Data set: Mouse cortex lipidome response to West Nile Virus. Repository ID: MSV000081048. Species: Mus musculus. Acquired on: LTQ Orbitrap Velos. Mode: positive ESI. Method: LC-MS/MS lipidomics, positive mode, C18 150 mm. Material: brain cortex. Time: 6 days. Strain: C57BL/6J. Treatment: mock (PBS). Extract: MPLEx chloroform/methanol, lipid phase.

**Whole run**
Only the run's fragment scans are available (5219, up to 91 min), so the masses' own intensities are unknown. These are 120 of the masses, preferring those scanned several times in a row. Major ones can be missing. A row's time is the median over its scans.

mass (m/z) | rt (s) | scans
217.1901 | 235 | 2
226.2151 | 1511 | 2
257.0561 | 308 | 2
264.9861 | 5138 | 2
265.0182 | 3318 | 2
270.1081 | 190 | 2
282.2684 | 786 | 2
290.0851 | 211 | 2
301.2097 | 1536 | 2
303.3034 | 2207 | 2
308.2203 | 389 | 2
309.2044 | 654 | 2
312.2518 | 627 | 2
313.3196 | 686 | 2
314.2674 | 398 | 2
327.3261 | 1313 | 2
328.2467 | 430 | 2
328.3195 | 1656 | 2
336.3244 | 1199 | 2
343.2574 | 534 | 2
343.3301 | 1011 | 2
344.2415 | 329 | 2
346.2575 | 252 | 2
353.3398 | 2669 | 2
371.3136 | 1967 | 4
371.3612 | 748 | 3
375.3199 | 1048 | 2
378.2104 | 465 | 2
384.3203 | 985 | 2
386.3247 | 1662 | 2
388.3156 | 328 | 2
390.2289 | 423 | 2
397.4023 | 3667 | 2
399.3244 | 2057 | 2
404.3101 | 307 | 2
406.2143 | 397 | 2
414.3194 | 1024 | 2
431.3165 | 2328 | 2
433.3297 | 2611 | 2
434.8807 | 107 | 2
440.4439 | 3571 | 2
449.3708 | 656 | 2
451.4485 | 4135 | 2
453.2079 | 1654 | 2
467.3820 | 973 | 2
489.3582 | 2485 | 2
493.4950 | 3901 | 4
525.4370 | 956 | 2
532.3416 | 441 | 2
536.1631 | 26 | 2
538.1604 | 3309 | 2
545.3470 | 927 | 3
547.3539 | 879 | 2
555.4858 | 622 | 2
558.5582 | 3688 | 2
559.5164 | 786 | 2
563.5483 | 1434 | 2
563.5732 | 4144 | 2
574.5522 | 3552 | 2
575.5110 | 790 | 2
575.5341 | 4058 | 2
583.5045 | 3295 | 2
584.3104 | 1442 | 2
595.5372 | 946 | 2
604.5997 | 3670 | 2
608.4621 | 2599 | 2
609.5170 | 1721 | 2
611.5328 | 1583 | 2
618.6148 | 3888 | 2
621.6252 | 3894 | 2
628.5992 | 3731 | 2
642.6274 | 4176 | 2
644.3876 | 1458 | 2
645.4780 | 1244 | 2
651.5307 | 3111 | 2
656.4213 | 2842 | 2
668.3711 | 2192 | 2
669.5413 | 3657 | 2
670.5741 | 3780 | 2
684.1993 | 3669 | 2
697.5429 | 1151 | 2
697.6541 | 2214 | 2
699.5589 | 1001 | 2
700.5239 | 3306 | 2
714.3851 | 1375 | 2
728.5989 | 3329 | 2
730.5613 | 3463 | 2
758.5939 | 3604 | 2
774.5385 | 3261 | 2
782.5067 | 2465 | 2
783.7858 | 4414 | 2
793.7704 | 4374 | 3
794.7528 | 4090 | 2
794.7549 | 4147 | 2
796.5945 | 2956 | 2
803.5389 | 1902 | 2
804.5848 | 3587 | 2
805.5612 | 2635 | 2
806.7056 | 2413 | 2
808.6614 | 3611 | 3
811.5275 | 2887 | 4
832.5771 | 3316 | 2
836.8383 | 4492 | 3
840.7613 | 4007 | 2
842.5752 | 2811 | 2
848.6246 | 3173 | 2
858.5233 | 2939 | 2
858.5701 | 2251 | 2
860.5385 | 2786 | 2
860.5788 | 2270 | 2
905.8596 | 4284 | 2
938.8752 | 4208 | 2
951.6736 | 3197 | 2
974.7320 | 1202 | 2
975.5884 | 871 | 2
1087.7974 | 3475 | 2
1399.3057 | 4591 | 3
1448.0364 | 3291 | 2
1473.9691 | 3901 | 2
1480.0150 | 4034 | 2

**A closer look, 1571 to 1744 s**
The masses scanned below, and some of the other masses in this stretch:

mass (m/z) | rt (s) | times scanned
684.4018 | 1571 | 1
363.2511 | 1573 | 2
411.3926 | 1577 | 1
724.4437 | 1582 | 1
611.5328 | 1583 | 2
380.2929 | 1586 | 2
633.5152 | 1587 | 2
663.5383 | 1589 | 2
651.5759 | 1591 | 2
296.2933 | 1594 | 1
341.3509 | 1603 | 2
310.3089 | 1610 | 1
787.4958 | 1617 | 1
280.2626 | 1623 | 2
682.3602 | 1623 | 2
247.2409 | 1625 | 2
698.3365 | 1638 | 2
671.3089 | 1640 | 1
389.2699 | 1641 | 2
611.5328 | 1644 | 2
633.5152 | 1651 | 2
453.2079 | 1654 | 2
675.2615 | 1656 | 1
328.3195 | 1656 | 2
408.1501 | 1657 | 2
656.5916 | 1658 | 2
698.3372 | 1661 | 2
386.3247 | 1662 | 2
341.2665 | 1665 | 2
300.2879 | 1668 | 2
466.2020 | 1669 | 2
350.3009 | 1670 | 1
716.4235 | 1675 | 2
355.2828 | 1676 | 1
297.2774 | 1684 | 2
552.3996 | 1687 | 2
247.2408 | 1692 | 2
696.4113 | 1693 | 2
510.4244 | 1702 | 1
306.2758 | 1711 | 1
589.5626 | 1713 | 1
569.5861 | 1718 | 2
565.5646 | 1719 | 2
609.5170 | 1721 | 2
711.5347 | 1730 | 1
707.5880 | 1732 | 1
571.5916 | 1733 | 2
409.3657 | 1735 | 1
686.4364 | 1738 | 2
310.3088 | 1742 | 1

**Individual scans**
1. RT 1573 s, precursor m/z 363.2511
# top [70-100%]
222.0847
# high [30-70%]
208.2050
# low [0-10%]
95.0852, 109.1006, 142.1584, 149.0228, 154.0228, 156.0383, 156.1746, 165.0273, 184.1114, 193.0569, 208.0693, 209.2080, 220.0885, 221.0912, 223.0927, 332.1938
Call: Composition C22H35O4+; not identified further. A better scan would help confirm this. Some main peaks are unassigned, so the spectrum may be mixed.

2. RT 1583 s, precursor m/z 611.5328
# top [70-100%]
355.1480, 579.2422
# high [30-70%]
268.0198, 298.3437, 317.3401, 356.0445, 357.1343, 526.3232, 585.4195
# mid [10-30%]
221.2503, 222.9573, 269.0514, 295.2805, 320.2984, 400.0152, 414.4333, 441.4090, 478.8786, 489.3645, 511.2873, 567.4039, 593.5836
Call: Likely siloxane background ion. A better scan would help confirm this. (p = 0.93)

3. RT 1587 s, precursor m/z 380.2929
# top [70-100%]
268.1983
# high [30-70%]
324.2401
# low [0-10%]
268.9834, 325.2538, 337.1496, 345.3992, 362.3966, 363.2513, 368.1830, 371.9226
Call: Composition C26H38NO+; not identified further. A better scan would help confirm this. Some main peaks are unassigned, so the spectrum may be mixed.

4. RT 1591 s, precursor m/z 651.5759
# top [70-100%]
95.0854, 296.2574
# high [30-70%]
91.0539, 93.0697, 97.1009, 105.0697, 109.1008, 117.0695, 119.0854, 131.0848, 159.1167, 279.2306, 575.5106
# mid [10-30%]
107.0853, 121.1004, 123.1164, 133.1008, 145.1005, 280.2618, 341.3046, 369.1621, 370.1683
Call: By mass alone: 159.1167 C12H15+, 145.1005 C11H13+, 133.1008 C10H13+, 131.0848 C10H11+, 123.1164 C9H15+, 121.1004 C9H13+, 119.0854 C9H11+, 117.0695 C9H9+, 109.1008 C8H13+, 107.0853 C8H11+, 105.0697 C8H9+, 97.1009 C7H13+, 95.0854 C7H11+, 93.0697 C7H9+, 91.0539 C7H7+.

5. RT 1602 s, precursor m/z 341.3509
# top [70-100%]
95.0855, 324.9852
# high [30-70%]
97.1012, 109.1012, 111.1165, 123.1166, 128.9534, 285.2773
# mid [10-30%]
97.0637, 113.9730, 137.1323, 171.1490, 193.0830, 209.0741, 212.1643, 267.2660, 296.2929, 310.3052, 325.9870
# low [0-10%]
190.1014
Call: Ion formula probably C21H45N2O+. (p = 0.66).
Peak formulas, by exact mass: 95.0855: C7H11+; 97.0637: C6H9O+; 97.1012: C7H13+; 109.1012: C8H13+; 111.1165: C8H15+; 123.1166: C9H15+; 137.1323: C10H17+; 171.1490: C9H19N2O+ (loss of C12H26); 296.2929: C19H38NO+ (loss of C2H7N)
Possible structures for C21H44N2O [M+H]+ (probability): N-[3-(dimethylamino)propyl]hexadecanamide, CCCCCCCCCCCCCCCC(=O)NCCCN(C)C (0.15); not listed (0.85)

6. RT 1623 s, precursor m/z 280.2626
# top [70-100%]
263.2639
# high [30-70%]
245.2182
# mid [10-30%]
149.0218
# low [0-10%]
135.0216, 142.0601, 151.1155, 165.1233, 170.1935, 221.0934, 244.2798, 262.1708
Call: Composition C18H34NO+; not identified further. A better scan would help confirm this. Some main peaks are unassigned, so the spectrum may be mixed.

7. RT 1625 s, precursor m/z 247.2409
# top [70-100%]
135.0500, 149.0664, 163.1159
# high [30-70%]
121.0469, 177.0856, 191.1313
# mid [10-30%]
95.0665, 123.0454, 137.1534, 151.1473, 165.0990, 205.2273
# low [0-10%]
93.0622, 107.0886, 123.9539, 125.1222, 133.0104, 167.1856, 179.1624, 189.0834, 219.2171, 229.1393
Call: Composition C18H31+; not identified further. A better scan would help confirm this. Some main peaks are unassigned, so the spectrum may be mixed.

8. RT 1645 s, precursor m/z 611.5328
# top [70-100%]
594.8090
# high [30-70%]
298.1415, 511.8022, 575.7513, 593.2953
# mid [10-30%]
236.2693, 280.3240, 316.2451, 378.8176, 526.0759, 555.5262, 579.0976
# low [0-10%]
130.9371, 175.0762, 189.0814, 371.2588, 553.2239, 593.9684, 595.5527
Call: Likely siloxane background ion. A better scan would help confirm this. (p = 0.93)

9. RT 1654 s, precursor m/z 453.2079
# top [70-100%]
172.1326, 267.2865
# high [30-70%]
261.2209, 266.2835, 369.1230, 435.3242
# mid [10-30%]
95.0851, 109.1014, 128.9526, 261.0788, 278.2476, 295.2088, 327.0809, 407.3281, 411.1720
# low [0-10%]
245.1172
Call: By mass alone: 109.1014 C8H13+, 95.0851 C7H11+.

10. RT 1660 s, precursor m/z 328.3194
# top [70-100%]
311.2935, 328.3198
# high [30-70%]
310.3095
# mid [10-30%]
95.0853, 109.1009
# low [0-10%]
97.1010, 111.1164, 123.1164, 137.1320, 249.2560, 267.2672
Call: [M+H]+ of C20H41NO2; probably NAE 18:0, CCCCCCCCCCCCCCCCCC(=O)NCCO or a near isomer. (p = 0.70). Class: Organonitrogen compounds.
Peak formulas, by exact mass: 95.0853: C7H11+; 97.1010: C7H13+; 109.1009: C8H13+; 111.1164: C8H15+; 123.1164: C9H15+; 267.2672: C18H35O+ (loss of C2H7NO); 310.3095: C20H40NO+ (loss of H2O); 311.2935: C20H39O2+ (loss of NH3); 328.3198: C20H42NO2+ precursor

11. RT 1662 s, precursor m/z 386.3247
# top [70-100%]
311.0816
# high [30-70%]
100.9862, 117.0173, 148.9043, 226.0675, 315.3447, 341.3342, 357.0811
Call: Ion formula probably C22H44NO4+.

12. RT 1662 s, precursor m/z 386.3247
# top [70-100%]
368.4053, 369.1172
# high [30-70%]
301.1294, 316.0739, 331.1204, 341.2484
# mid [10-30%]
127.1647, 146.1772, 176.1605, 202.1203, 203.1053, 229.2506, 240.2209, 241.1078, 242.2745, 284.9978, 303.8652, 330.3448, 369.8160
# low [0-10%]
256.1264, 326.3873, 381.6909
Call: Ion formula probably C22H44NO4+.

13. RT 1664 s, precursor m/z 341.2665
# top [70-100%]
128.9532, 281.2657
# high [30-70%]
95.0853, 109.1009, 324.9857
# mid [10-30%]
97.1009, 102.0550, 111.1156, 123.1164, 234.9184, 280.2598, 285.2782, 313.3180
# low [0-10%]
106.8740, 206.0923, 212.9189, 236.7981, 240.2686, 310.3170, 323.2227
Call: Ion formula probably C20H37O4+. This spectrum alone may not be enough to confirm it.

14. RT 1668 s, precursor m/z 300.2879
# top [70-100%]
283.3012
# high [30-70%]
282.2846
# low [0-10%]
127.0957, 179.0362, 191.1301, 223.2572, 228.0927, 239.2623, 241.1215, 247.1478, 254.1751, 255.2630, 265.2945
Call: Ion formula probably C18H38NO2+. Some main peaks are unassigned, so the spectrum may be mixed.

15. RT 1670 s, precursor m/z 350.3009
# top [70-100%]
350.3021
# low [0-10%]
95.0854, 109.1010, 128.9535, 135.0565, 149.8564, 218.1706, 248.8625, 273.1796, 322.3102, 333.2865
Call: Composition C20H41NNaO2+; not identified further. Another ion of the same compound would help confirm this.

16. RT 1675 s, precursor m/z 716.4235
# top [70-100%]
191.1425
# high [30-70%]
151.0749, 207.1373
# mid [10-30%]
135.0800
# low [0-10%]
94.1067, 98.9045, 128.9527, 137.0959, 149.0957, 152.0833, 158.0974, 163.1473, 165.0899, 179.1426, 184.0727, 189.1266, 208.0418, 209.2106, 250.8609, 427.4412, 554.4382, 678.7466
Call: Ion formula probably C42H58N3O7+. (p = 0.67).
Peak formulas, by exact mass: 135.0800: C9H11O+; 149.0957: C10H13O+; 151.0749: C9H11O2+; 165.0899: C10H13O2+; 179.1426: C12H19O+; 191.1425: C13H19O+; 207.1373: C13H19O2+
Possible structures for C42H57N3O7 [M+H]+ (probability): Cc1cc(C(C)(C)C)c(O)c(C)c1Cn1c(=O)n(Cc2c(C)cc(C(C)(C)C)c(O)c2C)c(=O)n(Cc2c(C)c(O)c(C(C)(C)C)c(O)c2C)c1=O (in silico) (0.16); not listed (0.84)

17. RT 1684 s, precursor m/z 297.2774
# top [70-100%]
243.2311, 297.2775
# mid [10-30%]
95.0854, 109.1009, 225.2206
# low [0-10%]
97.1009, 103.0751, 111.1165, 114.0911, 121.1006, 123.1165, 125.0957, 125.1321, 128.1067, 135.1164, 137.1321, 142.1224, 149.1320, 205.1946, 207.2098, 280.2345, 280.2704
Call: Ion formula probably C19H37O2+. (p = 0.81).
Peak formulas, by exact mass: 95.0854: C7H11+; 97.1009: C7H13+; 109.1009: C8H13+ (loss of C11H24O2); 111.1165: C8H15+ (loss of C11H22O2); 123.1165: C9H15+ (loss of C10H22O2); 137.1321: C10H17+ (loss of C9H20O2); 225.2206: C15H29O+ (loss of C4H8O); 243.2311: C15H31O2+ (loss of C4H6); 297.2775: C19H37O2+ precursor
Possible structures for C19H36O2 [M+H]+ (probability): cyclobutyl pentadecanoate, CCCCCCCCCCCCCCC(=O)OC1CCC1 (0.27); not listed (0.73)

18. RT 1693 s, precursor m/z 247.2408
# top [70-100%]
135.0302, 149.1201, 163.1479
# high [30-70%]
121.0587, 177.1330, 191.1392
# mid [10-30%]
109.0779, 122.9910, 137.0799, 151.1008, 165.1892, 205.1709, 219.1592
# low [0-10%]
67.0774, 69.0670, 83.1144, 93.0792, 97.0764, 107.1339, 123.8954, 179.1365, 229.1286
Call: Composition C18H31+; not identified further. A better scan would help confirm this. Some main peaks are unassigned, so the spectrum may be mixed.

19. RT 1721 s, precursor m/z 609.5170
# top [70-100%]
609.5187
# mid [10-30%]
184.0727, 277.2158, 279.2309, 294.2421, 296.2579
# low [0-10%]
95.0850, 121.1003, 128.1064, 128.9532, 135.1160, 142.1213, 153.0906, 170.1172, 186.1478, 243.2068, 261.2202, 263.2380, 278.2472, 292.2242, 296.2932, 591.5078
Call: C36H69N2O5+ fits the precursor's mass; [M+H]+ of C36H68N2O5. Structure not assigned.
Peak formulas, by exact mass: 95.0850: C7H11+; 121.1003: C9H13+; 128.1064: C7H14NO+; 135.1160: C10H15+; 142.1213: C8H16NO+; 153.0906: C9H13O2+; 170.1172: C9H16NO2+; 186.1478: C10H20NO2+; 243.2068: C13H27N2O2+; 261.2202: C18H29O+; 277.2158: C18H29O2+; 278.2472: C18H32NO+; 279.2309: C18H31O2+; 294.2421: C18H32NO2+; 296.2579: C18H34NO2+; 296.2932: C19H38NO+; 591.5078: C36H67N2O4+ (loss of H2O); 609.5187: C36H69N2O5+ precursor

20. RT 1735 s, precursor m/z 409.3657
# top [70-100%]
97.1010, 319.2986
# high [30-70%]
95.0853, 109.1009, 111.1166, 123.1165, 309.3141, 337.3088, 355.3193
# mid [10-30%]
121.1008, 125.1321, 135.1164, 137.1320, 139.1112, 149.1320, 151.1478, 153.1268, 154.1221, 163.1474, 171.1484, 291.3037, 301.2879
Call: Composition C26H49O3+; not identified further. (p = 0.93).
Peak formulas, by exact mass: 95.0853: C7H11+; 97.1010: C7H13+; 109.1009: C8H13+; 111.1166: C8H15+; 121.1008: C9H13+; 123.1165: C9H15+; 125.1321: C9H17+; 135.1164: C10H15+; 137.1320: C10H17+; 139.1112: C9H15O+; 149.1320: C11H17+; 151.1478: C11H19+; 153.1268: C10H17O+; 163.1474: C12H19+; 291.3037: C21H39+ (loss of C5H10O3); 309.3141: C21H41O+ (loss of C5H8O2); 319.2986: C22H39O+ (loss of C4H10O2); 337.3088: C22H41O2+ (loss of C4H8O); 355.3193: C22H43O3+ (loss of C4H6)

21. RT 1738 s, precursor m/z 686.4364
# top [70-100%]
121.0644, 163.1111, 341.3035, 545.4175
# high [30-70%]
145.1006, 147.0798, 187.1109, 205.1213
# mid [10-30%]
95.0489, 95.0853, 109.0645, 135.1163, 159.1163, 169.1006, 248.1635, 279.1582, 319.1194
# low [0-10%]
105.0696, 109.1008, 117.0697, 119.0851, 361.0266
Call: Losses from the precursor: C2H8NO4P to 545.4175. By mass alone: 169.1006 C13H13+, 159.1163 C12H15+, 145.1006 C11H13+, 135.1163 C10H15+, 121.0644 C8H9O+, 119.0851 C9H11+, 117.0697 C9H9+, 109.1008 C8H13+, 109.0645 C7H9O+, 105.0696 C8H9+, 95.0853 C7H11+, 95.0489 C6H7O+. Candidate ion formulas, none certain: C36H65NO9P+, score 0.49.

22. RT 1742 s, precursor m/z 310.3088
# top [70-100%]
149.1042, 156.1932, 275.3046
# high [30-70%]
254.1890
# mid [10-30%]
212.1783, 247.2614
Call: Ion formula probably C20H40NO+. A better scan would help confirm this.

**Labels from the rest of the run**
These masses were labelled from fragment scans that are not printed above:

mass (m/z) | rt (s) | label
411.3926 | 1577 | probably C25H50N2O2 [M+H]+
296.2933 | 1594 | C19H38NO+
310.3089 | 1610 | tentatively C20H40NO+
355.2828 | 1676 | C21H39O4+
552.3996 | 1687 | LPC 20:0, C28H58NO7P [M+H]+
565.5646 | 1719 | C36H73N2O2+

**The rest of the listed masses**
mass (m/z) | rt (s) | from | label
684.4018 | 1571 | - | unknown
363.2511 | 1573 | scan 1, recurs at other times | probably C22H35O4+ (the spectrum may be mixed) (perhaps background, or a peak's tail)
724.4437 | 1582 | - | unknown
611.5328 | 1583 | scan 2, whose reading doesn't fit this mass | unknown
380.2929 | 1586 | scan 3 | probably C26H38NO+ (the spectrum may be mixed)
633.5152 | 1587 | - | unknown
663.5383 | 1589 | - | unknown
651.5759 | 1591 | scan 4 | unknown
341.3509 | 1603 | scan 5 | tentatively C21H45N2O+
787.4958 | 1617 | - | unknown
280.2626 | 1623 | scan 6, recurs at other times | probably C18H34NO+ (the spectrum may be mixed) (perhaps background, or a peak's tail)
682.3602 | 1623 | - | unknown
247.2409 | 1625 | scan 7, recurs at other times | probably C18H31+ (the spectrum may be mixed) (perhaps background, or a peak's tail)
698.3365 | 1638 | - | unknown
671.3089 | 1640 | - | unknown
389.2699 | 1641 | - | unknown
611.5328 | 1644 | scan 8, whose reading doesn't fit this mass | unknown
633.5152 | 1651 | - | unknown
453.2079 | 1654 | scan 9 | unknown
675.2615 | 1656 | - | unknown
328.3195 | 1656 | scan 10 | likely NAE 18:0 or an isomer, C20H41NO2 [M+H]+
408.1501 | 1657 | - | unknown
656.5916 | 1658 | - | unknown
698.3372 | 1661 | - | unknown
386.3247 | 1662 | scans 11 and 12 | tentatively C22H44NO4+
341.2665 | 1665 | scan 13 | tentatively C20H37O4+
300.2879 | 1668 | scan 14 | tentatively C18H38NO2+ (the spectrum may be mixed)
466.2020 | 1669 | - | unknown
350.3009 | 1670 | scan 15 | probably C20H41NNaO2+
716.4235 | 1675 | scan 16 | tentatively C42H58N3O7+
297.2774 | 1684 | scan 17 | tentatively C19H37O2+
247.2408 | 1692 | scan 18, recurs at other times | probably C18H31+ (the spectrum may be mixed) (perhaps background, or a peak's tail)
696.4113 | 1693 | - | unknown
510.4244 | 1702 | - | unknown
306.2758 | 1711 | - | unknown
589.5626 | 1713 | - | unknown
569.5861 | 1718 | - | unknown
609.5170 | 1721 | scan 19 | probably C36H68N2O5 [M+H]+
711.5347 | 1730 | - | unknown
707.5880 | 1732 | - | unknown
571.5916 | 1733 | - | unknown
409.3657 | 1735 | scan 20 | C26H49O3+
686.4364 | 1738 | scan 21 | unknown
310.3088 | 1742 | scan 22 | tentatively C20H40NO+